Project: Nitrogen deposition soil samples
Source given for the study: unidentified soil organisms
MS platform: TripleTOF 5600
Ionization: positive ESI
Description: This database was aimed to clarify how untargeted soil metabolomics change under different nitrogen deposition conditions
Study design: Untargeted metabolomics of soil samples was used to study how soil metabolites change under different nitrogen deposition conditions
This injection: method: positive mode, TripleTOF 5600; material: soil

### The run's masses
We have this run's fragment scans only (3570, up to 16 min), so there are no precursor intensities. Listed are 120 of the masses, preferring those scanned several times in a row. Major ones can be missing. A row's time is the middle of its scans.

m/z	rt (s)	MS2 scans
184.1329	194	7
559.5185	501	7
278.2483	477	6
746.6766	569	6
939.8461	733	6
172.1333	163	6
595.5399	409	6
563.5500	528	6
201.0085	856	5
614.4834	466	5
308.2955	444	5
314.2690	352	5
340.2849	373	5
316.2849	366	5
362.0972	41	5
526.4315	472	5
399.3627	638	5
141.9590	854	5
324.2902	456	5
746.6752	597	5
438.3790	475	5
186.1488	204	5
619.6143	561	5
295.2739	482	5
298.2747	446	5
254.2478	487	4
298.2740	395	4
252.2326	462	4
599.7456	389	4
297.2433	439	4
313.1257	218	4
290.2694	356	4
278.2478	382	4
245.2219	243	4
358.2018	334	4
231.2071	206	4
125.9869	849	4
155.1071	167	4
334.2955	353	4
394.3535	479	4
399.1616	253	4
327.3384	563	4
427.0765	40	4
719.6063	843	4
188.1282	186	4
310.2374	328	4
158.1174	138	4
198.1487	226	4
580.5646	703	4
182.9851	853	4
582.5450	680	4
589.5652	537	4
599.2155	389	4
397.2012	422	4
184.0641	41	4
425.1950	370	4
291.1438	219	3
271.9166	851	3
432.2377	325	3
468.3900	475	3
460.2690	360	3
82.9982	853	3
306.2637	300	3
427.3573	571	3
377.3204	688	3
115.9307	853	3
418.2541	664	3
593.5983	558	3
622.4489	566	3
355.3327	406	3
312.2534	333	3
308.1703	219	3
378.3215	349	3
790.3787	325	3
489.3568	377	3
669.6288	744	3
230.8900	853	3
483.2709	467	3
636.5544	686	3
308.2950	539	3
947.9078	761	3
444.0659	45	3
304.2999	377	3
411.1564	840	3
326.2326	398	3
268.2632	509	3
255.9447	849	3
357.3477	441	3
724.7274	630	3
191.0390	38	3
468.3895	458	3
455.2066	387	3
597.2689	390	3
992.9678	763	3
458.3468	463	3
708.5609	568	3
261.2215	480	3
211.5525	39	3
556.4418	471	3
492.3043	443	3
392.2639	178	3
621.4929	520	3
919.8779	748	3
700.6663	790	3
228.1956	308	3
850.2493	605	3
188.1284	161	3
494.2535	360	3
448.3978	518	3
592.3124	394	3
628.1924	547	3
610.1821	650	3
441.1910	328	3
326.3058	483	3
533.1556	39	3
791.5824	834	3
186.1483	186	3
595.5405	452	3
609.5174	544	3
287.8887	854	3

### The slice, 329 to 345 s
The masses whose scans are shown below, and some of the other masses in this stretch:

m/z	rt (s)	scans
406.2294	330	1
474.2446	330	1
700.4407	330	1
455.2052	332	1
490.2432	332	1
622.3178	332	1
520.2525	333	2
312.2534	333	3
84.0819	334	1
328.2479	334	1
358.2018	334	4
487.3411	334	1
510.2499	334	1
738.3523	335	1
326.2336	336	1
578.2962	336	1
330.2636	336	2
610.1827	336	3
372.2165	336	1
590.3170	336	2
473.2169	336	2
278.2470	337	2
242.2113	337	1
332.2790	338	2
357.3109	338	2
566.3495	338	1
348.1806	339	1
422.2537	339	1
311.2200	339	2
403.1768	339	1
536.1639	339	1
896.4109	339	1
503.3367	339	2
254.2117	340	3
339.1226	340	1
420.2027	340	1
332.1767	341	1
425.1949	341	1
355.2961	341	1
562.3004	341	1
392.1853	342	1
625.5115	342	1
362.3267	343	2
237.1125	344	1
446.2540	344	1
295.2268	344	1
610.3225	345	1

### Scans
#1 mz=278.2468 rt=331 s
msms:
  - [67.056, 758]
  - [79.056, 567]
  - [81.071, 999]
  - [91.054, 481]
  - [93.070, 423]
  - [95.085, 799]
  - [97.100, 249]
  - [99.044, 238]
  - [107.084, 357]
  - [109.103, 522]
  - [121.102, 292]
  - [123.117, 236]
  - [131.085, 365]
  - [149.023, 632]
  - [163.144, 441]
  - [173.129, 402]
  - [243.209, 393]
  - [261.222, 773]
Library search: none. Candidate ion formulas, none certain: C18H32NO+ 0.77. Top candidate: [M+H]+ of C18H31NO. Assuming C18H32NO+: assigned product ions: 261.222 C18H29O+, 243.209 C18H27+, 131.085 C10H11+, 123.117 C9H15+, 121.102 C9H13+, 109.103 C8H13+, 97.100 C7H13+, 95.085 C7H11+, 93.070 C7H9+, 91.054 C7H7+, 81.071 C6H9+. Precursor loses NH3 to 261.222, H2O + NH3 to 243.209.

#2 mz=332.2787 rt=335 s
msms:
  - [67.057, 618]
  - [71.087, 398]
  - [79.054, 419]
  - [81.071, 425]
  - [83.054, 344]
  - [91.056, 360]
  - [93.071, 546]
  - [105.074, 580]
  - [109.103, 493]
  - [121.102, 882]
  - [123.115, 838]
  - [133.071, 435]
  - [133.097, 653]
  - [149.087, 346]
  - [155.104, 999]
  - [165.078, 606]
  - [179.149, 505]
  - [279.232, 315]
Best ion formula, uncertain: C18H38NO4+. This scan alone may not settle the call.

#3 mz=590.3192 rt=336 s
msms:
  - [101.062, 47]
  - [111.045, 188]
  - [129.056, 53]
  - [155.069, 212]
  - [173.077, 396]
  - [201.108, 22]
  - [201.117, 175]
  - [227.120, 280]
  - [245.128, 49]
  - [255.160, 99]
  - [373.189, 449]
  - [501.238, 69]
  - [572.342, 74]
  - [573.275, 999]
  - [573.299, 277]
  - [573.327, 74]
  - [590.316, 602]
The ion is C28H48NO12+. This scan alone may not settle the call.

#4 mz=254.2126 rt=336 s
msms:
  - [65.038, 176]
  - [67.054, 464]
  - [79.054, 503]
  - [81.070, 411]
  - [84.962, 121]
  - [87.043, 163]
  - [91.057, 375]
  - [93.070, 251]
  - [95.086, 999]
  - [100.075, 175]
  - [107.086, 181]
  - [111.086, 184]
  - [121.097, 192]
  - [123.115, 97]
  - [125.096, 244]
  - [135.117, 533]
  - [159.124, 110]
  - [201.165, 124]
The ion is C15H28NO2+. Confidence 0.99.
Peak formulas, by exact mass:
65.038 C5H5+
67.054 C5H7+
79.054 C6H7+
81.070 C6H9+
87.043 C4H7O2+
93.070 C7H9+
95.086 C7H11+
100.075 C5H10NO+
107.086 C8H11+
125.096 C8H13O+
135.117 C10H15+
201.165 C15H21+ (loss of 2 H2O + NH3)

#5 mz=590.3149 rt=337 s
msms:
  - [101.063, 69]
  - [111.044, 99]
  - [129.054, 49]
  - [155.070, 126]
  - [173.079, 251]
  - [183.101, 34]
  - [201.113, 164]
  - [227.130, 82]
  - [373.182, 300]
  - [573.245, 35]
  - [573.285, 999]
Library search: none. No formula scored well.

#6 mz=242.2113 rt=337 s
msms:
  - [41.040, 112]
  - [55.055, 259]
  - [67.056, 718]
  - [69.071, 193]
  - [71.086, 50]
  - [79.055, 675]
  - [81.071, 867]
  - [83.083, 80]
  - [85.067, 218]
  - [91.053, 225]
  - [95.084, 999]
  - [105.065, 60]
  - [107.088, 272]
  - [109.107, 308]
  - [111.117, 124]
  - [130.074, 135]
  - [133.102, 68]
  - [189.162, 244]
The ion is C14H28NO2+. Confidence 1.00.
Peak formulas, by exact mass:
41.040 C3H5+
55.055 C4H7+
69.071 C5H9+
71.086 C5H11+
79.055 C6H7+
81.071 C6H9+
91.053 C7H7+
95.084 C7H11+
111.117 C8H15+
133.102 C10H13+

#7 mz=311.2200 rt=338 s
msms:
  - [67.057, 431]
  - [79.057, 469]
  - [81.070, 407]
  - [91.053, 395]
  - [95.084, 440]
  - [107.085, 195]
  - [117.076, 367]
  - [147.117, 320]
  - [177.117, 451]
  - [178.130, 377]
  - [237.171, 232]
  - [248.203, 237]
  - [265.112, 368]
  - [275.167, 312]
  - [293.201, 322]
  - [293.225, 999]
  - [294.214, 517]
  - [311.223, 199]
Best ion formula, uncertain: C18H31O4+. This scan alone may not settle the call. Much of the strong signal is not assigned to this ion.

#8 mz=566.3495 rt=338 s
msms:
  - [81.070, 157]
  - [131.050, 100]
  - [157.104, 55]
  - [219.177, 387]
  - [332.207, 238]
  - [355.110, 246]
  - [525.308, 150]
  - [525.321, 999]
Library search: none. Candidate ion formulas, none certain: C31H52NO6S+ 0.22. Low-mass fragments fit 81.070 C6H9+.

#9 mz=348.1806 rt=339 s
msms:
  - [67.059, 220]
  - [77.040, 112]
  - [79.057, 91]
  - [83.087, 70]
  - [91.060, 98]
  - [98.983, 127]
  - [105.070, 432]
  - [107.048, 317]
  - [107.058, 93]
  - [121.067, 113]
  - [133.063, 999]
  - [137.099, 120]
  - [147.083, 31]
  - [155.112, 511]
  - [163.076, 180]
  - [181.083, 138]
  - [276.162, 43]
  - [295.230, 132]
The ion is C19H26NO5+. This scan alone may not settle the call. Much of the strong signal is not assigned to this ion.

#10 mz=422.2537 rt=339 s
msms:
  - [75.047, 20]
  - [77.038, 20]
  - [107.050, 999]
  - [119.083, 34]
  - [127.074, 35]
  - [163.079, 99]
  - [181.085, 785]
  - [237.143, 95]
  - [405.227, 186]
C23H36NO6+; most likely C23H32O6 as [M+NH4]+. No structure assigned. Confidence 0.94.
Peak formulas, by exact mass:
107.050 C7H7O+
181.085 C10H13O3+
405.227 C23H33O6+ (loss of NH3)

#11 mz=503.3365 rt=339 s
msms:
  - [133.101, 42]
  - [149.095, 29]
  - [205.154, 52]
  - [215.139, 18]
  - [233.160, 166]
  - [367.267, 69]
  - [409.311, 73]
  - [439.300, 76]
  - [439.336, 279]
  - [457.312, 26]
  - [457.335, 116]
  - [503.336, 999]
Best ion formula, uncertain: C30H47O6+. This scan alone may not settle the call.

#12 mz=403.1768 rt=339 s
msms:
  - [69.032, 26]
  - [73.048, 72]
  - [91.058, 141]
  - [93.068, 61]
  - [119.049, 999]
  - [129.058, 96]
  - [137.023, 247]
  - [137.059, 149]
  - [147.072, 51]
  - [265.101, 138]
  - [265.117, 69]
C22H27O7+; most likely C22H26O7 as [M+H]+. No structure assigned. Confidence 0.90. Class: Benzene and substituted derivatives. This scan alone may not settle the call.
Possible structures for C22H26O7 [M+H]+ (probability):
Cc1ccc(C2OC3COC(c4ccc(CO)cc4)OC3C(C(O)CO)O2)cc1 (in silico): 5%
Cc1ccc(C2OCC3OC(c4ccc(CO)cc4)OC(C(O)CO)C3O2)cc1 (in silico): 3%
Cc1ccc(C(=O)OCC(O)C(O)C(O)C2COC(c3ccc(C)cc3)O2)cc1 (in silico): 3%
other: 89%
Peak formulas, by exact mass:
119.049 C8H7O+
137.023 C7H5O3+
137.059 C8H9O2+

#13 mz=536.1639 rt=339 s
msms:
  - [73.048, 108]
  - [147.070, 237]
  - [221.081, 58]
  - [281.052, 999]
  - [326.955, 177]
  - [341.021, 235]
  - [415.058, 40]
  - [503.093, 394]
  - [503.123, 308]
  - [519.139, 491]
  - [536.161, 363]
Likely siloxane background ion. This scan alone may not settle the call. Confidence 0.93.

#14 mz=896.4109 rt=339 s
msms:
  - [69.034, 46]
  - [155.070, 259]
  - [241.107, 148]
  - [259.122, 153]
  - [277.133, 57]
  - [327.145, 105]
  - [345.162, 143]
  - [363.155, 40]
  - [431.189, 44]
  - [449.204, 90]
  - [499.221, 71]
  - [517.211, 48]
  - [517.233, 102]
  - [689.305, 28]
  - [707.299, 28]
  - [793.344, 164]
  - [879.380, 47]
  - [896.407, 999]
The ion is C40H66NO21+. Confidence 0.91.
Peak formulas, by exact mass:
69.034 C4H5O+
155.070 C8H11O3+
241.107 C12H17O5+
327.145 C16H23O7+
345.162 C27H21+
449.204 C20H33O11+
499.221 C24H35O11+
517.211 C20H37O15+
517.233 C24H37O12+
707.299 C28H51O20+
793.344 C36H57O19+
879.380 C40H63O21+ (loss of NH3)
896.407 precursor

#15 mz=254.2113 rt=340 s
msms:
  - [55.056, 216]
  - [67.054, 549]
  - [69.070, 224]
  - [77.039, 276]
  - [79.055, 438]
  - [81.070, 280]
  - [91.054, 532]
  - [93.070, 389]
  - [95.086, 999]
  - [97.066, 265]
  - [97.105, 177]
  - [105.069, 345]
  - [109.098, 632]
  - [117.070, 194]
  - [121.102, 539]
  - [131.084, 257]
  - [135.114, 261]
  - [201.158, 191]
The ion is C15H28NO2+. Confidence 1.00.
Peak formulas, by exact mass:
67.054 C5H7+
69.070 C5H9+
77.039 C6H5+
79.055 C6H7+
81.070 C6H9+
91.054 C7H7+
93.070 C7H9+
95.086 C7H11+
97.066 C6H9O+
105.069 C8H9+
117.070 C9H9+
121.102 C9H13+

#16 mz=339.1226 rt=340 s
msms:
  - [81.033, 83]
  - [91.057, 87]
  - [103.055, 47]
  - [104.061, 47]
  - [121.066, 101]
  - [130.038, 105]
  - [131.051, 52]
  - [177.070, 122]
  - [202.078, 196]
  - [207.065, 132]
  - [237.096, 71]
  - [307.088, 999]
Best ion formula, uncertain: C20H19O5+. Possibly formed in the source. Much of the strong signal is not assigned to this ion.

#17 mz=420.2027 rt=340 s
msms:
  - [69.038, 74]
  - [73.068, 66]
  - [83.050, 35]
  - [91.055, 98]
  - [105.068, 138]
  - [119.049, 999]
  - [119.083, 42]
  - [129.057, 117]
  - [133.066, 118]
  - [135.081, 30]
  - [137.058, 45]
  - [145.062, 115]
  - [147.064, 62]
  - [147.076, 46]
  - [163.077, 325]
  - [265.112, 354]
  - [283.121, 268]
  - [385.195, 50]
Comes out with scan 12, and together they fit one molecule, C22H26O7, as [M+H]+ there and [M+NH4]+ here. So this ion is probably C22H30NO7+.
Peak formulas, by exact mass:
91.055 C7H7+
119.049 C8H7O+
133.066 C9H9O+
147.064 C6H11O4+

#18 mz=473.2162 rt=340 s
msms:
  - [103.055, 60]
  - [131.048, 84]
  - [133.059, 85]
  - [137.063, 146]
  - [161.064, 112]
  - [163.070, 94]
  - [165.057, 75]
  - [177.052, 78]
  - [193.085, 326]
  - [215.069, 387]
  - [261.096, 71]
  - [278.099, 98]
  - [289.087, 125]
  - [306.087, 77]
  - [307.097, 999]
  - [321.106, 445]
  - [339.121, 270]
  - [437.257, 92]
Best ion formula, uncertain: C26H33O8+. This scan alone may not settle the call. Much of the strong signal is not assigned to this ion.

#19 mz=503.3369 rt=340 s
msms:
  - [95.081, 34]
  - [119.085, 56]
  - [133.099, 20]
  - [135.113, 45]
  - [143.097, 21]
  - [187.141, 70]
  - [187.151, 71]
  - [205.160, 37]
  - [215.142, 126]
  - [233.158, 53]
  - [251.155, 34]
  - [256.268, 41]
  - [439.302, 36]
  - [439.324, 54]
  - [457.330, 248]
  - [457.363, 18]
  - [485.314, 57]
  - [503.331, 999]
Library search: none. No formula scored well. Precursor loses CH2O2 to 457.330, CH2O2 + H2O to 439.324.

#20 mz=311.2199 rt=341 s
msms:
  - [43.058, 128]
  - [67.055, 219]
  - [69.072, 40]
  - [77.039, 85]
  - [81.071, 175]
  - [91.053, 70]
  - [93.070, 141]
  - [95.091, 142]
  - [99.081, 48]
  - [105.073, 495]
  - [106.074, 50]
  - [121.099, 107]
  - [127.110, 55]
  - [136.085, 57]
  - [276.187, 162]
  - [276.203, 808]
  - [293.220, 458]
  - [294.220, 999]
Best ion formula, uncertain: C18H31O4+. This scan alone may not settle the call. Much of the strong signal is not assigned to this ion.

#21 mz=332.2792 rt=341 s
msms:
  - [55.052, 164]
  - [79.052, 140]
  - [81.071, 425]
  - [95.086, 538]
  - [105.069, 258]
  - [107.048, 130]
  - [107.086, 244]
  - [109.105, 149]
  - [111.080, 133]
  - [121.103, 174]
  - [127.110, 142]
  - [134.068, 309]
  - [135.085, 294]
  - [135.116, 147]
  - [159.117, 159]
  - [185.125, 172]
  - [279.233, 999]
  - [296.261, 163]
The ion is C18H38NO4+. Confidence 0.94.
Peak formulas, by exact mass:
81.071 C6H9+
95.086 C7H11+
105.069 C8H9+
107.048 C7H7O+
107.086 C8H11+
111.080 C7H11O+
135.116 C10H15+
159.117 C12H15+
279.233 C18H31O2+ (loss of 2 H2O + NH3)
296.261 C18H34NO2+ (loss of 2 H2O)

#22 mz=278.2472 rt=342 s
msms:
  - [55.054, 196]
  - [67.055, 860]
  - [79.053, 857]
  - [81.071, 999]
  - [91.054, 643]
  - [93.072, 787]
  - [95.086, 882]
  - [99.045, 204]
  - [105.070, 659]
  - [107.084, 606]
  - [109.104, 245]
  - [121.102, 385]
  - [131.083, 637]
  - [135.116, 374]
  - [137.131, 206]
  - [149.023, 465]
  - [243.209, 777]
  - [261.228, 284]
The ion is C18H32NO+. Confidence 0.98.
Peak formulas, by exact mass:
55.054 C4H7+
67.055 C5H7+
79.053 C6H7+
81.071 C6H9+
91.054 C7H7+
95.086 C7H11+
105.070 C8H9+
121.102 C9H13+
135.116 C10H15+
137.131 C10H17+
243.209 C18H27+ (loss of H2O + NH3)

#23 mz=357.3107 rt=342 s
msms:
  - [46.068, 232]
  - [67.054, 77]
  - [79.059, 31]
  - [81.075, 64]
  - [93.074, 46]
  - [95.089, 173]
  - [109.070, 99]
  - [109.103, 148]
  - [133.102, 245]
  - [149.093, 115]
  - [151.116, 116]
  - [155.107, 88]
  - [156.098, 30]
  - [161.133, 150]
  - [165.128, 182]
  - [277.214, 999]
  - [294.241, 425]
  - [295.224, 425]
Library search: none. No formula scored well. Low-mass fragments fit 133.102 C10H13+, 67.054 C5H7+.

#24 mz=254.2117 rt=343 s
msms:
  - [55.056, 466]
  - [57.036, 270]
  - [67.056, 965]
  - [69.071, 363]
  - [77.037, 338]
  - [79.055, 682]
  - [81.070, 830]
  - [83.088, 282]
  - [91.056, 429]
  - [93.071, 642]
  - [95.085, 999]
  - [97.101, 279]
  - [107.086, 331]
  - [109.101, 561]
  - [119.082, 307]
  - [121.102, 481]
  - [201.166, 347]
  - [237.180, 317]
The ion is C15H28NO2+. Confidence 1.00.
Peak formulas, by exact mass:
69.071 C5H9+
79.055 C6H7+
81.070 C6H9+
91.056 C7H7+
93.071 C7H9+
95.085 C7H11+
97.101 C7H13+
107.086 C8H11+
109.101 C8H13+
121.102 C9H13+

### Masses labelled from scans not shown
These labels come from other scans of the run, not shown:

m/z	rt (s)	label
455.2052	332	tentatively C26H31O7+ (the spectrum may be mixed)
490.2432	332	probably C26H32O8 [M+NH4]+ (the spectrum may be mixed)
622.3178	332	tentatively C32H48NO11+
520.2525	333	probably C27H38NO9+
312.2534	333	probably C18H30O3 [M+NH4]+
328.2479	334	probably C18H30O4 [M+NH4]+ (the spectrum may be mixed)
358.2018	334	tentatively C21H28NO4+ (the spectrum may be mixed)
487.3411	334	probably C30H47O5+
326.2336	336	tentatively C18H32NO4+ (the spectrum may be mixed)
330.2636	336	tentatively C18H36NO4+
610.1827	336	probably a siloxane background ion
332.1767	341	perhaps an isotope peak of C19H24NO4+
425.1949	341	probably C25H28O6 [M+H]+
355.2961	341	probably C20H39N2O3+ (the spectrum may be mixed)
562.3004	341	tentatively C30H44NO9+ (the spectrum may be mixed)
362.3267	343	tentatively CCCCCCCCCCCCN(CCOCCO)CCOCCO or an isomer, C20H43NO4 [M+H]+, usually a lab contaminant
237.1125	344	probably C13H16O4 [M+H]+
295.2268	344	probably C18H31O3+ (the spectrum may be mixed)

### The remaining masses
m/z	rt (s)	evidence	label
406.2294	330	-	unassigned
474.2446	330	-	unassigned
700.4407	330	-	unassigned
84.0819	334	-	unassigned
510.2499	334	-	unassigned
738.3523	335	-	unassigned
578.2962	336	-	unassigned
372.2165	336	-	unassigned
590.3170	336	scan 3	probably C28H48NO12+
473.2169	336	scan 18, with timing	probably [M+H]+ of the molecule that gives 490.2432 (C26H32O8)
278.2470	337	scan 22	C18H32NO+
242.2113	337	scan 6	C14H28NO2+
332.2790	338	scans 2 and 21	tentatively C18H38NO4+
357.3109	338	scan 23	unassigned
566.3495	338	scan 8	unassigned
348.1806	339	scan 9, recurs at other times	probably C19H26NO5+ (the spectrum may be mixed) (perhaps background, or a peak's tail)
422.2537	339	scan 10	probably C23H32O6 [M+NH4]+
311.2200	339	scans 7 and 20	tentatively C18H31O4+ (the spectrum may be mixed)
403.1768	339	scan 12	probably C22H26O7 [M+H]+
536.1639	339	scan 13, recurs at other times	probably a siloxane background ion (perhaps background, or a peak's tail)
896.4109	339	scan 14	C40H66NO21+
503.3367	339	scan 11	tentatively C30H47O6+
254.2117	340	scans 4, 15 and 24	C15H28NO2+
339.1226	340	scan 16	tentatively C20H19O5+ (the spectrum may be mixed)
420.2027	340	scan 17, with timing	probably [M+NH4]+ of the molecule that gives 403.1768 (C22H26O7)
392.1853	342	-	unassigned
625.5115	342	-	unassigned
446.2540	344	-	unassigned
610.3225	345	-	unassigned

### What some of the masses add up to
- At 332 s, 2 masses probably come from one molecule, C26H32O8: 490.2432 [M+NH4]+ and 473.2169 [M+H]+.
- At 339 s, 2 masses probably come from one molecule, C22H26O7: 403.1768 [M+H]+ and 420.2027 [M+NH4]+.